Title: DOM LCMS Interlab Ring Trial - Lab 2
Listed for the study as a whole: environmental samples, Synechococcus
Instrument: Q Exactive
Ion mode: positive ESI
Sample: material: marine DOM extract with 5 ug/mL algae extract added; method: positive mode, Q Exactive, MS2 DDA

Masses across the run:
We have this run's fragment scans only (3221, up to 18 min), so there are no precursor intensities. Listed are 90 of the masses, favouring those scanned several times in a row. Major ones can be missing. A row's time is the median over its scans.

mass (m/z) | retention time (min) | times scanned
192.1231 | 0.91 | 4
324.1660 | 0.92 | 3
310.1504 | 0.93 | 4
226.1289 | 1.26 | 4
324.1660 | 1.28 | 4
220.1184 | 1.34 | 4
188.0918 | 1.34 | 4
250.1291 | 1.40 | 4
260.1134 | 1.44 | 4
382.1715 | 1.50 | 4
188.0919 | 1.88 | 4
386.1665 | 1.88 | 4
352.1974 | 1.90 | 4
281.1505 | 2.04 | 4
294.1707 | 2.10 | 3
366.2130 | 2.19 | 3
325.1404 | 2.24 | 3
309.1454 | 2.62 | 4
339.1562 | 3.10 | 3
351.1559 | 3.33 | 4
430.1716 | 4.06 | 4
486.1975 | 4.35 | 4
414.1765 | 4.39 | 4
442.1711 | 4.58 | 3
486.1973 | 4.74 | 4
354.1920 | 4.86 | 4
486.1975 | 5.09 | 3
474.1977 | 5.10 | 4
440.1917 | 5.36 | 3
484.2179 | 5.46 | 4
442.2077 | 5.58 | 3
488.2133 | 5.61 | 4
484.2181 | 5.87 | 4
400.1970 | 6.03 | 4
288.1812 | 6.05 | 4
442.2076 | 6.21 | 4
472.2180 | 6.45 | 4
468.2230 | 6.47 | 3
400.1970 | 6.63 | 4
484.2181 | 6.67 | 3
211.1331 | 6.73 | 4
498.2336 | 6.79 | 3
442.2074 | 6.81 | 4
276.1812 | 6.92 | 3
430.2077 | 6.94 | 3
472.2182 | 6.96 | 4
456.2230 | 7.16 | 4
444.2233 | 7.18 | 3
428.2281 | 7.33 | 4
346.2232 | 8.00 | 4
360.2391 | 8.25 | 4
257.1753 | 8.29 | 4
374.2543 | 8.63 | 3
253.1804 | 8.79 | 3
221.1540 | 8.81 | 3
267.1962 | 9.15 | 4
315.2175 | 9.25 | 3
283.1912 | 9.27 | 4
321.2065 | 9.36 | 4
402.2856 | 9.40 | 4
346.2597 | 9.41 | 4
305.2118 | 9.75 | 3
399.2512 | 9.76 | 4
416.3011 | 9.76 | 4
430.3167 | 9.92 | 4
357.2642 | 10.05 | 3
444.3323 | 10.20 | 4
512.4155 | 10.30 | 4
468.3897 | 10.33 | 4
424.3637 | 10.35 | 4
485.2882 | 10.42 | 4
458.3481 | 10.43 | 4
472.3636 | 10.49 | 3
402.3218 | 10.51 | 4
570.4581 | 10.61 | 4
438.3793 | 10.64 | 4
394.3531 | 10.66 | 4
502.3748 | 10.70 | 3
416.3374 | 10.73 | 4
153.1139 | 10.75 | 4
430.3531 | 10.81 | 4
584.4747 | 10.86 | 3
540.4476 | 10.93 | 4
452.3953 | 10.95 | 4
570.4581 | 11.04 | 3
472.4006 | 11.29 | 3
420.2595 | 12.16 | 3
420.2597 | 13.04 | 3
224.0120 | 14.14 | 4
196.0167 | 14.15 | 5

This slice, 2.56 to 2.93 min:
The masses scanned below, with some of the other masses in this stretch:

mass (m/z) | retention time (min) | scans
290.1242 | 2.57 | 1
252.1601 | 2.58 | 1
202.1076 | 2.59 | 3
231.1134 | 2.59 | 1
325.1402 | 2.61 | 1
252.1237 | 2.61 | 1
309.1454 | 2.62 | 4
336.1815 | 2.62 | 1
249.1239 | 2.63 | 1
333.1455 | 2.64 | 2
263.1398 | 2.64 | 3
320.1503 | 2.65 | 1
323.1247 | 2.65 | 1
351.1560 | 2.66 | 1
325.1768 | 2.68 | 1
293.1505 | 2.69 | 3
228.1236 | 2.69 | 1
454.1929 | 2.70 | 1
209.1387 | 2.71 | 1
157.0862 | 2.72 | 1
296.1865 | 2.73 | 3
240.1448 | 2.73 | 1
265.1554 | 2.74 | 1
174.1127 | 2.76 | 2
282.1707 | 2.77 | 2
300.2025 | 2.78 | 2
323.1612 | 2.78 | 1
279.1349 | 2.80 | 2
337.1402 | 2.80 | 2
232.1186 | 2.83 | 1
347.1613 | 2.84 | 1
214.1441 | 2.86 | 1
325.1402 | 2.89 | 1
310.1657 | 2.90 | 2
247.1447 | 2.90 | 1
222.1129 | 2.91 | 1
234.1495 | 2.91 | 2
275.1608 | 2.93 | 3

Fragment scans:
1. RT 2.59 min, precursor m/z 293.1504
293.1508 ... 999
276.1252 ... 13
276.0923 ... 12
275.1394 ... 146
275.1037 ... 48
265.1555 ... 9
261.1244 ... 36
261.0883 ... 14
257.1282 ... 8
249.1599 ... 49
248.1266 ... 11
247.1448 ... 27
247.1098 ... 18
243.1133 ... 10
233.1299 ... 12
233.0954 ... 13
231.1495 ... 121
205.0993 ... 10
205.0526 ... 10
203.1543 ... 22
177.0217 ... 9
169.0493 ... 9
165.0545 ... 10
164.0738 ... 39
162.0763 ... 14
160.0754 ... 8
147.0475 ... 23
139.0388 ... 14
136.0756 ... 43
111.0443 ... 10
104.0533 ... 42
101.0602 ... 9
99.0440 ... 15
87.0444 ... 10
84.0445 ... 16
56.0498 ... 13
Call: Ion C15H21N2O4+, likely [M+H]+ of C15H20N2O4; structure open. (p = 0.81).
Annotated peaks:
293.1508 = precursor
275.1394 = C15H19N2O3+ (H2O lost)
265.1555 = C14H21N2O3+ (CO lost)
261.1244 = C14H17N2O3+ (CH4O lost)
257.1282 = C15H17N2O2+ (2 H2O lost)
249.1599 = C14H21N2O2+ (CO2 lost)
247.1448 = C14H19N2O2+ (CH2O2 lost)
243.1133 = C14H15N2O2+
231.1495 = C14H19N2O+ (CH2O3 lost)
203.1543 = C13H19N2+ (C2H2O4 lost)
169.0493 = C8H9O4+
165.0545 = C9H9O3+
162.0763 = C6H12NO4+
160.0754 = C10H10NO+
139.0388 = C7H7O3+
136.0756 = C8H10NO+
111.0443 = C6H7O2+
101.0602 = C5H9O2+
99.0440 = C5H7O2+
87.0444 = C4H7O2+
84.0445 = C4H6NO+
56.0498 = C3H6N+

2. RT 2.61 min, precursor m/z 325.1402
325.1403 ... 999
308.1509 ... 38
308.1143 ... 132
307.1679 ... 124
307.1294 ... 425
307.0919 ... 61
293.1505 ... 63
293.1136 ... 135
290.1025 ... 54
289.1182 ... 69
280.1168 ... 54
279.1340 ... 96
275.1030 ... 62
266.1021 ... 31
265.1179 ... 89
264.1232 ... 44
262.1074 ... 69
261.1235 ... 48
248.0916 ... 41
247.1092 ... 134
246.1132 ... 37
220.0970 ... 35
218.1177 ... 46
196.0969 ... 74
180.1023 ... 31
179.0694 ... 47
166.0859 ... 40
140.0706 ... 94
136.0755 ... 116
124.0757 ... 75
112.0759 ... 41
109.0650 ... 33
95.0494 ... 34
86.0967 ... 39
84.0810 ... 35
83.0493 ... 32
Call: The ion is C15H21N2O6+. (p = 0.99).
Annotated peaks:
325.1403 = precursor
308.1143 = C15H18NO6+ (NH3 lost)
307.1294 = C15H19N2O5+ (H2O lost)
293.1136 = C14H17N2O5+ (CH4O lost)
290.1025 = C15H16NO5+ (H2O + NH3 lost)
289.1182 = C15H17N2O4+ (2 H2O lost)
279.1340 = C14H19N2O4+ (CH2O2 lost)
275.1030 = C14H15N2O4+
266.1021 = C13H16NO5+ (C2H5NO lost)
265.1179 = C13H17N2O4+ (C2H4O2 lost)
264.1232 = C14H18NO4+ (CH3NO2 lost)
262.1074 = C14H16NO4+ (CH5NO2 lost)
261.1235 = C14H17N2O3+ (CH2O2 + H2O lost)
248.0916 = C13H14NO4+ (C2H7NO2 lost)
246.1132 = C14H16NO3+ (CH5NO3 lost)
220.0970 = C12H14NO3+
218.1177 = C13H16NO2+
196.0969 = C10H14NO3+
180.1023 = C10H14NO2+
166.0859 = C9H12NO2+
140.0706 = C7H10NO2+
136.0755 = C8H10NO+
124.0757 = C7H10NO+
112.0759 = C6H10NO+
109.0650 = C7H9O+
95.0494 = C6H7O+
86.0967 = C5H12N+
84.0810 = C5H10N+
83.0493 = C5H7O+

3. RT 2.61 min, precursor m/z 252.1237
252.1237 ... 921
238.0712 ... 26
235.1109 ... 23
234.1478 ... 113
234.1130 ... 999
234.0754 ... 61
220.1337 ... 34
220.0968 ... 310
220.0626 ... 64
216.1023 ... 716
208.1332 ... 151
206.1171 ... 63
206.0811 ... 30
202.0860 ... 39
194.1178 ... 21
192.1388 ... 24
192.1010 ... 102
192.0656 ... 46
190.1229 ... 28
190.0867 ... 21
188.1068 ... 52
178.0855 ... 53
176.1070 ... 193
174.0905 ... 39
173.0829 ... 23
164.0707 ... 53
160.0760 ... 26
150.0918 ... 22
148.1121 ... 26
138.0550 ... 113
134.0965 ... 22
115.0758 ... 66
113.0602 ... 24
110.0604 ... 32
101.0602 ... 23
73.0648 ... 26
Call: Ion C13H18NO4+, likely [M+H]+ of C13H17NO4; structure open. (p = 0.87).
Annotated peaks:
252.1237 = precursor
234.1130 = C13H16NO3+ (H2O lost)
220.0968 = C12H14NO3+ (CH4O lost)
216.1023 = C13H14NO2+ (2 H2O lost)
208.1332 = C12H18NO2+ (CO2 lost)
206.1171 = C12H16NO2+ (CH2O2 lost)
192.0656 = C10H10NO3+ (C3H8O lost)
188.1068 = C12H14NO+ (CH2O2 + H2O lost)
176.1070 = C11H14NO+ (C2H4O3 lost)
164.0707 = C9H10NO2+ (C4H8O2 lost)
138.0550 = C7H8NO2+
115.0758 = C6H11O2+

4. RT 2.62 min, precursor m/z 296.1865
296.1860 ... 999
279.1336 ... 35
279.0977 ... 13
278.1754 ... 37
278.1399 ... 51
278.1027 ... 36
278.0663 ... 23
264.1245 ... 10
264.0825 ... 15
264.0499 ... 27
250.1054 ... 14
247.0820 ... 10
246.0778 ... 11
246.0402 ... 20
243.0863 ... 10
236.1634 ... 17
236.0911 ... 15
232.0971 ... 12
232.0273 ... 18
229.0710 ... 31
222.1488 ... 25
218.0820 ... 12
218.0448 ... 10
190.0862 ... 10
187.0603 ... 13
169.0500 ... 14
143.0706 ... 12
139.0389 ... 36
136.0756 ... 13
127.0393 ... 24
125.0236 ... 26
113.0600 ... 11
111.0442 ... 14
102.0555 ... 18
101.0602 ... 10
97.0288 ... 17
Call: Ion formula probably C16H26NO4+.

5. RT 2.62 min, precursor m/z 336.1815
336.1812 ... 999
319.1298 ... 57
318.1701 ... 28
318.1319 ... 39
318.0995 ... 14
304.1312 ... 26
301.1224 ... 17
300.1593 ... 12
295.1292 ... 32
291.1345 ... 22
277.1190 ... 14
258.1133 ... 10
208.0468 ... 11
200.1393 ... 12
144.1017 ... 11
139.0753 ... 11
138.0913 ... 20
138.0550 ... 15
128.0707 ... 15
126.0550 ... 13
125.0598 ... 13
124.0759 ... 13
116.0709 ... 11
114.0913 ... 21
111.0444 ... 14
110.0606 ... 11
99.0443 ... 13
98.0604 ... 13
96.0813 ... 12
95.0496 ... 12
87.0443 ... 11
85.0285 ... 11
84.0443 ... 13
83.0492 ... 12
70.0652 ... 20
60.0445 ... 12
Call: Precursor loses H2O to 318.1701, 2 H2O to 300.1593. Small ions: 138.0913 C8H12NO+, 138.0550 C7H8NO2+, 128.0707 C6H10NO2+, 126.0550 C6H8NO2+, 125.0598 C7H9O2+, 124.0759 C7H10NO+, 116.0709 C5H10NO2+, 114.0913 C6H12NO+, 111.0444 C6H7O2+, 110.0606 C6H8NO+, 99.0443 C5H7O2+, 98.0604 C5H8NO+, 96.0813 C6H10N+, 95.0496 C6H7O+, 87.0443 C4H7O2+, 85.0285 C4H5O2+, 84.0443 C4H6NO+, 83.0492 C5H7O+, 70.0652 C4H8N+, 60.0445 C2H6NO+. Commonly read as 84.0443 (glutamate or glutamine fragment), 70.0652 (proline immonium), though other structures fit.

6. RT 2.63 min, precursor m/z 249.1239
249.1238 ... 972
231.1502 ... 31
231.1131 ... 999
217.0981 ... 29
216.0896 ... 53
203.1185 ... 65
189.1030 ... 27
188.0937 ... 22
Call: The ion is C13H17N2O3+. (p = 1.00).
Annotated peaks:
249.1238 = precursor
231.1131 = C13H15N2O2+ (H2O lost)
203.1185 = C12H15N2O+ (CH2O2 lost)

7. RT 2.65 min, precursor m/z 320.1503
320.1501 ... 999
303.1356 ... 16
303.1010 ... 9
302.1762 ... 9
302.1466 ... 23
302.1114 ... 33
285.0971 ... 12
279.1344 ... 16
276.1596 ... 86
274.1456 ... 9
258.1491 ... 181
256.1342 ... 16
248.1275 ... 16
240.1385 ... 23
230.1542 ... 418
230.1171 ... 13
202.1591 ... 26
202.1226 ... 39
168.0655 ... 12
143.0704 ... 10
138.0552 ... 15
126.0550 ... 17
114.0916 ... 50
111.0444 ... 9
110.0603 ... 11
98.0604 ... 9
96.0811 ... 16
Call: Ion C17H22NO5+, likely [M+H]+ of C17H21NO5; structure open. (p = 0.87).
Annotated peaks:
320.1501 = precursor
276.1596 = C16H22NO3+ (CO2 lost)
258.1491 = C16H20NO2+ (CH2O3 lost)
240.1385 = C16H18NO+ (CH4O4 lost)
230.1542 = C15H20NO+ (C2H2O4 lost)
202.1591 = C14H20N+
202.1226 = C13H16NO+
126.0550 = C6H8NO2+
114.0916 = C6H12NO+

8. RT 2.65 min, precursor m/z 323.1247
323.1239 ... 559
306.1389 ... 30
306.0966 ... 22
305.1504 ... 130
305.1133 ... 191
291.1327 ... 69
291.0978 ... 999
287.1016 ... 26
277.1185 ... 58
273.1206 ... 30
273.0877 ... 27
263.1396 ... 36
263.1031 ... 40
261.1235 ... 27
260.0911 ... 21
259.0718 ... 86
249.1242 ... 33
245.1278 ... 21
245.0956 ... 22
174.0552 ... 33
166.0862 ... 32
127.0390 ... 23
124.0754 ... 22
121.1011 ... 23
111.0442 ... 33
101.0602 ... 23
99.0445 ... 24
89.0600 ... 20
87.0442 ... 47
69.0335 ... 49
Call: The ion is C15H19N2O6+. (p = 0.99).
Annotated peaks:
323.1239 = precursor
305.1133 = C15H17N2O5+ (H2O lost)
291.0978 = C14H15N2O5+ (CH4O lost)
277.1185 = C14H17N2O4+ (CH2O2 lost)
259.0718 = C13H11N2O4+
87.0442 = C4H7O2+
69.0335 = C4H5O+

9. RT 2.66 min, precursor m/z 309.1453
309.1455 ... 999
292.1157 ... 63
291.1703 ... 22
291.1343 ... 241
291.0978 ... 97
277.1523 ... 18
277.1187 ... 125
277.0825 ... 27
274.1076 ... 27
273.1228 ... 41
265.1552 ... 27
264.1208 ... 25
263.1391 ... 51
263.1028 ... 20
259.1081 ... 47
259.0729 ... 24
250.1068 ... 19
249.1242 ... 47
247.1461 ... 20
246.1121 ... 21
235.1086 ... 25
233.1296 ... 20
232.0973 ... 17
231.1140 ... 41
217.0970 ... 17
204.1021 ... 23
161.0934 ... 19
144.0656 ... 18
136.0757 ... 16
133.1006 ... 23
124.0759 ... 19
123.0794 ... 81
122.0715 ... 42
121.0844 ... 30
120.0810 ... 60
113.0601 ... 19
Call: The ion is C15H21N2O5+. (p = 1.00).
Annotated peaks:
309.1455 = precursor
291.1343 = C15H19N2O4+ (H2O lost)
277.1187 = C14H17N2O4+ (CH4O lost)
274.1076 = C15H16NO4+ (H2O + NH3 lost)
273.1228 = C15H17N2O3+ (2 H2O lost)
265.1552 = C14H21N2O3+ (CO2 lost)
263.1391 = C14H19N2O3+ (CH2O2 lost)
263.1028 = C13H15N2O4+ (C2H6O lost)
259.1081 = C14H15N2O3+
250.1068 = C13H16NO4+ (C2H5NO lost)
249.1242 = C13H17N2O3+ (C2H4O2 lost)
246.1121 = C14H16NO3+ (CH5NO2 lost)
235.1086 = C12H15N2O3+ (C3H6O2 lost)
233.1296 = C13H17N2O2+ (C2H4O3 lost)
232.0973 = C13H14NO3+ (C2H7NO2 lost)
231.1140 = C13H15N2O2+ (C2H6O3 lost)
217.0970 = C12H13N2O2+ (C3H8O3 lost)
204.1021 = C12H14NO2+
144.0656 = C6H10NO3+
136.0757 = C8H10NO+
133.1006 = C10H13+
124.0759 = C7H10NO+
120.0810 = C8H10N+
113.0601 = C6H9O2+

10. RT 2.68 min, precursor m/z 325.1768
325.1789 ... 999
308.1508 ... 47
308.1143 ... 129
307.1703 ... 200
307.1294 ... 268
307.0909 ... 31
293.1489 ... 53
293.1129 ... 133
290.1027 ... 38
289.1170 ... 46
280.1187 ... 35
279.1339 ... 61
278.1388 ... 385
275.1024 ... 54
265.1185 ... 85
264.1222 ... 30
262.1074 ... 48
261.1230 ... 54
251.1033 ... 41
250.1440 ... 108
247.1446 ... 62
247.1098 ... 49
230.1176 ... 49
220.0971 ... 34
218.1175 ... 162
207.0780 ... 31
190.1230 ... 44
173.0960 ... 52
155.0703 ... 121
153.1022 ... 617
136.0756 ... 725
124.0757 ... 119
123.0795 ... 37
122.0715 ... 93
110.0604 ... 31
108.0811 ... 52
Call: Formula candidates: C16H25N2O5+, score 0.70. If right, neutral C16H24N2O5, [M+H]+. If C16H25N2O5+: assigned product ions: 308.1508 C16H22NO5+, 293.1489 C15H21N2O4+, 280.1187 C14H18NO5+, 279.1339 C14H19N2O4+, 278.1388 C15H20NO4+, 265.1185 C13H17N2O4+, 262.1074 C14H16NO4+, 261.1230 C14H17N2O3+, 251.1033 C12H15N2O4+, 250.1440 C14H20NO3+, 247.1446 C14H19N2O2+, 230.1176 C14H16NO2+, 220.0971 C12H14NO3+, 218.1175 C13H16NO2+, 190.1230 C12H16NO+, 173.0960 C12H13O+, 155.0703 C8H11O3+, 153.1022 C8H13N2O+, 136.0756 C8H10NO+, 124.0757 C7H10NO+, 110.0604 C6H8NO+, 108.0811 C7H10N+. Precursor loses C2H5NO2 to 250.1440.

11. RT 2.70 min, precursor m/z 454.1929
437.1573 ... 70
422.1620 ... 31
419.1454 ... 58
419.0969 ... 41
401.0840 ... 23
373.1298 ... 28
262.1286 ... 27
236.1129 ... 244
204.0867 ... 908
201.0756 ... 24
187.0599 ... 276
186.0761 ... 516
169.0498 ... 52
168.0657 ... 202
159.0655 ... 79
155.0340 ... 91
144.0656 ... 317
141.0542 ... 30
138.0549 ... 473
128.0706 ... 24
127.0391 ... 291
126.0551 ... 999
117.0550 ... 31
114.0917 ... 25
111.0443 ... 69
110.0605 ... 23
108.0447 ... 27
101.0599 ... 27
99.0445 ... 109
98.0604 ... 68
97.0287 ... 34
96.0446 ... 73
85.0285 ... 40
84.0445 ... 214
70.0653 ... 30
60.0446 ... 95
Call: The ion is C18H32NO12+. (p = 1.00). Likely class: Organooxygen compounds.
Annotated peaks:
236.1129 = C9H18NO6+
204.0867 = C8H14NO5+
187.0599 = C8H11O5+
186.0761 = C8H12NO4+
169.0498 = C8H9O4+
168.0657 = C8H10NO3+
159.0655 = C7H11O4+
155.0340 = C7H7O4+
144.0656 = C6H10NO3+
138.0549 = C7H8NO2+
127.0391 = C6H7O3+
126.0551 = C6H8NO2+
111.0443 = C6H7O2+
99.0445 = C5H7O2+
98.0604 = C5H8NO+
96.0446 = C5H6NO+
84.0445 = C4H6NO+
60.0446 = C2H6NO+

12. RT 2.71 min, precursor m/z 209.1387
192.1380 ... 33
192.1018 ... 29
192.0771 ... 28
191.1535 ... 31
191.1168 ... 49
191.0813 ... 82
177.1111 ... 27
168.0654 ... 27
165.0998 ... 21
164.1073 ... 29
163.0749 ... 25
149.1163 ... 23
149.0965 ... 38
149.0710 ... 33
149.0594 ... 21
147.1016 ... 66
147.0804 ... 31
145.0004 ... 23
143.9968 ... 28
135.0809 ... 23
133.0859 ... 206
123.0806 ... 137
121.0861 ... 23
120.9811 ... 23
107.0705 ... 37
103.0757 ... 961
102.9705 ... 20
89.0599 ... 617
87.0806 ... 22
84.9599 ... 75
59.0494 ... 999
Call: [M+H]+ of C9H20O5, probably COCCOCCOCCOCCO. (p = 0.81). Likely class: Organooxygen compounds.
Annotated peaks:
147.1016 = C7H15O3+ (C2H6O2 lost)
133.0859 = C6H13O3+ (C3H8O2 lost)
103.0757 = C5H11O2+
89.0599 = C4H9O2+
59.0494 = C3H7O+
Ranked candidates for C9H20O5 [M+H]+:
0.81 COCCOCCOCCOCCO
0.19 not listed

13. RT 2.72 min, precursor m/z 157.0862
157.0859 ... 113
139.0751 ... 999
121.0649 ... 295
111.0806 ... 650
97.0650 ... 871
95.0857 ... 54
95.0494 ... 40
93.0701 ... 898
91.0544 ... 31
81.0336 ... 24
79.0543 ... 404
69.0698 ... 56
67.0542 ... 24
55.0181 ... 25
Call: The ion is C8H13O3+. (p = 1.00).
Annotated peaks:
157.0859 = precursor
139.0751 = C8H11O2+ (H2O lost)
121.0649 = C8H9O+ (2 H2O lost)
111.0806 = C7H11O+ (CH2O2 lost)
97.0650 = C6H9O+ (C2H4O2 lost)
95.0857 = C7H11+ (CH2O3 lost)
93.0701 = C7H9+ (CH2O2 + H2O lost)
79.0543 = C6H7+ (C2H6O3 lost)
69.0698 = C5H9+ (C3H4O3 lost)

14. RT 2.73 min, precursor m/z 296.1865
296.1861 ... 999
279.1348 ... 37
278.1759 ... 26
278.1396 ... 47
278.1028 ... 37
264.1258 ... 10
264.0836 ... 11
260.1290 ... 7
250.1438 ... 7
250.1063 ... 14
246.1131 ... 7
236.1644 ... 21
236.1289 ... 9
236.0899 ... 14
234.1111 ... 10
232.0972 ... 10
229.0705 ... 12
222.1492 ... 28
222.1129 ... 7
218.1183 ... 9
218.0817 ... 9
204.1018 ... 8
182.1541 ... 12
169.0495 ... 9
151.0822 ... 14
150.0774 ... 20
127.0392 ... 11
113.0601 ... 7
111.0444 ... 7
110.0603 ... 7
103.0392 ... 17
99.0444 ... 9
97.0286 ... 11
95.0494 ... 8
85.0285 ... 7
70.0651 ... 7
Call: The ion is C16H26NO4+. This scan alone may not settle the call.

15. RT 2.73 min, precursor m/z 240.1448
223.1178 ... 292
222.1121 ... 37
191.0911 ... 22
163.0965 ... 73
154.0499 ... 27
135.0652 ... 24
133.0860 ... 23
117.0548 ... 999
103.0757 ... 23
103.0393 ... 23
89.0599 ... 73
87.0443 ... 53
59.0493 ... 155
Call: The ion is C9H22NO6+. (p = 1.00). Likely class: Carboxylic acids and derivatives.
Annotated peaks:
223.1178 = C9H19O6+ (NH3 lost)
163.0965 = C7H15O4+ (C2H7NO2 lost)
117.0548 = C5H9O3+
89.0599 = C4H9O2+
87.0443 = C4H7O2+
59.0493 = C3H7O+

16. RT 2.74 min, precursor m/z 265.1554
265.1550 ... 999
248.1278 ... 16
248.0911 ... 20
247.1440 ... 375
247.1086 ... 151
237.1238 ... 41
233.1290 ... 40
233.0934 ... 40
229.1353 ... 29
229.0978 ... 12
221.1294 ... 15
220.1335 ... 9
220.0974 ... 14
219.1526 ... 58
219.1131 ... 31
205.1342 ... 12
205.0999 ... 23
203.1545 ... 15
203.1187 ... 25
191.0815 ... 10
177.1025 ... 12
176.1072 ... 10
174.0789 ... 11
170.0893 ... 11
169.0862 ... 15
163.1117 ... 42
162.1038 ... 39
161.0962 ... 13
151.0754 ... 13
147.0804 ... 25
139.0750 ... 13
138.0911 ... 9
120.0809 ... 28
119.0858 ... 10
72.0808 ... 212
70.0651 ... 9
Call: The ion is C14H21N2O3+. (p = 1.00).
Annotated peaks:
265.1550 = precursor
248.1278 = C14H18NO3+ (NH3 lost)
247.1440 = C14H19N2O2+ (H2O lost)
237.1238 = C12H17N2O3+ (C2H4 lost)
233.1290 = C13H17N2O2+ (CH4O lost)
219.1131 = C12H15N2O2+ (C2H6O lost)
203.1187 = C12H15N2O+ (C2H6O2 lost)
163.1117 = C11H15O+
162.1038 = C11H14O+•
147.0804 = C10H11O+
120.0809 = C8H10N+
72.0808 = C4H10N+
Ranked candidates for C14H20N2O3 [M+H]+:
0.05 CC(C)C(NC(=O)CNCc1ccccc1)C(=O)O
0.04 Phenylalanylvaline, CC(C)C(NC(=O)C(N)Cc1ccccc1)C(=O)O
0.04 Valylphenylalanine, CC(C)C(N)C(=O)NC(Cc1ccccc1)C(=O)O
0.87 not listed

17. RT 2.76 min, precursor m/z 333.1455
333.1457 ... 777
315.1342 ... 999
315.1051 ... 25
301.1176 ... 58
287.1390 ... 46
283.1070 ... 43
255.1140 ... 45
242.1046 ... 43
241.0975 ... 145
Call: The ion is C17H21N2O5+. (p = 1.00).
Annotated peaks:
333.1457 = precursor
315.1342 = C17H19N2O4+ (H2O lost)
301.1176 = C16H17N2O4+ (CH4O lost)
287.1390 = C16H19N2O3+ (CH2O2 lost)
283.1070 = C16H15N2O3+
255.1140 = C15H15N2O2+ (C2H6O3 lost)
241.0975 = C14H13N2O2+ (C3H8O3 lost)

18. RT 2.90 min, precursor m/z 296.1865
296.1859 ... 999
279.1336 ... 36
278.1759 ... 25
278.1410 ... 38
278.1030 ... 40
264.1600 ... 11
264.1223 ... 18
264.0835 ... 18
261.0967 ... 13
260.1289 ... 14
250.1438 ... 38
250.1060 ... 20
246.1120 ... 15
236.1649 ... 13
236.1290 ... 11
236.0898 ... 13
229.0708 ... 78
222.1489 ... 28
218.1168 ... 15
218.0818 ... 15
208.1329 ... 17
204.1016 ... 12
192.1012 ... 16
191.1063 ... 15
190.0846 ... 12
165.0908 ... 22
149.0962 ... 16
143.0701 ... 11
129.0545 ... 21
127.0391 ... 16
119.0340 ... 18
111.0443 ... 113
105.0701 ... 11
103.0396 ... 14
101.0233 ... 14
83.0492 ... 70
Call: Ion formula probably C16H26NO4+. (p = 0.52).
Annotated peaks:
296.1859 = precursor
278.1759 = C16H24NO3+ (H2O lost)
264.1600 = C15H22NO3+ (CH4O lost)
250.1438 = C14H20NO3+ (C2H6O lost)
236.1649 = C14H22NO2+ (C2H4O2 lost)
236.1290 = C13H18NO3+ (C3H8O lost)
222.1489 = C13H20NO2+ (C3H6O2 lost)
208.1329 = C12H18NO2+ (C4H8O2 lost)
192.1012 = C11H14NO2+
191.1063 = C12H15O2+
165.0908 = C10H13O2+
149.0962 = C10H13O+
143.0701 = C7H11O3+
129.0545 = C6H9O3+
127.0391 = C6H7O3+
119.0340 = C4H7O4+
111.0443 = C6H7O2+
105.0701 = C8H9+
103.0396 = C4H7O3+
101.0233 = C4H5O3+
83.0492 = C5H7O+

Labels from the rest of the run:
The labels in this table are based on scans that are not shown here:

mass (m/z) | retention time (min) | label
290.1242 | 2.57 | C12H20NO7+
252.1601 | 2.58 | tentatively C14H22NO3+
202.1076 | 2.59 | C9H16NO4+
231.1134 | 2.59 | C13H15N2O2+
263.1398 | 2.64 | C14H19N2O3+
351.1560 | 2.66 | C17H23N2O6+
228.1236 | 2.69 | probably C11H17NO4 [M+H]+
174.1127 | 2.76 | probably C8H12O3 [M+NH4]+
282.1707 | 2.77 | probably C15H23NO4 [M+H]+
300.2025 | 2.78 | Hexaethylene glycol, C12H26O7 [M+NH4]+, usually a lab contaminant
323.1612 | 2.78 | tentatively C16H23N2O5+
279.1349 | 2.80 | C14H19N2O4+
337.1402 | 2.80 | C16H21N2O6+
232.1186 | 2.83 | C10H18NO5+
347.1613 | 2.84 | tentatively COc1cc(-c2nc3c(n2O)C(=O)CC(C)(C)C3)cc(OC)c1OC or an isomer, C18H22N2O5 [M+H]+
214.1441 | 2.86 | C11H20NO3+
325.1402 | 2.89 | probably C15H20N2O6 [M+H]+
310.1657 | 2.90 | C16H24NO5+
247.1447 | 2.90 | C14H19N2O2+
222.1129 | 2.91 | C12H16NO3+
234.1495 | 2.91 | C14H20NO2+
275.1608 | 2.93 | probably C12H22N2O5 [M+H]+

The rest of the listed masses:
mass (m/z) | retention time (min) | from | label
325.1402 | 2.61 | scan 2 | C15H21N2O6+
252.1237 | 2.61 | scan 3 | probably C13H17NO4 [M+H]+
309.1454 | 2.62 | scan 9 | C15H21N2O5+
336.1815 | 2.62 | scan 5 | unassigned
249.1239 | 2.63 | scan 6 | C13H17N2O3+
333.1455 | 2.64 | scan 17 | C17H21N2O5+
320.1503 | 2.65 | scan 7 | probably C17H21NO5 [M+H]+
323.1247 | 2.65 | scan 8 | C15H19N2O6+
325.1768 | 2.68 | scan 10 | unassigned
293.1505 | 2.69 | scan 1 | probably C15H20N2O4 [M+H]+
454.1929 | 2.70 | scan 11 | C18H32NO12+
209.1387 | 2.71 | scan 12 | likely COCCOCCOCCOCCO, C9H20O5 [M+H]+, usually a lab contaminant
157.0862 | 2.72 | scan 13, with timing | probably [M+H]+ of the molecule that gives 174.1127 (C8H12O3)
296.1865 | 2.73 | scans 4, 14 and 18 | tentatively C16H26NO4+
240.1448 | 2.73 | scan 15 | C9H22NO6+, in a PEG-type series, so probably a contaminant
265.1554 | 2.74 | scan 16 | C14H21N2O3+

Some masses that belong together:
- At 2.76 min, 2 masses probably come from one molecule, C8H12O3: 174.1127 [M+NH4]+ and 157.0862 [M+H]+.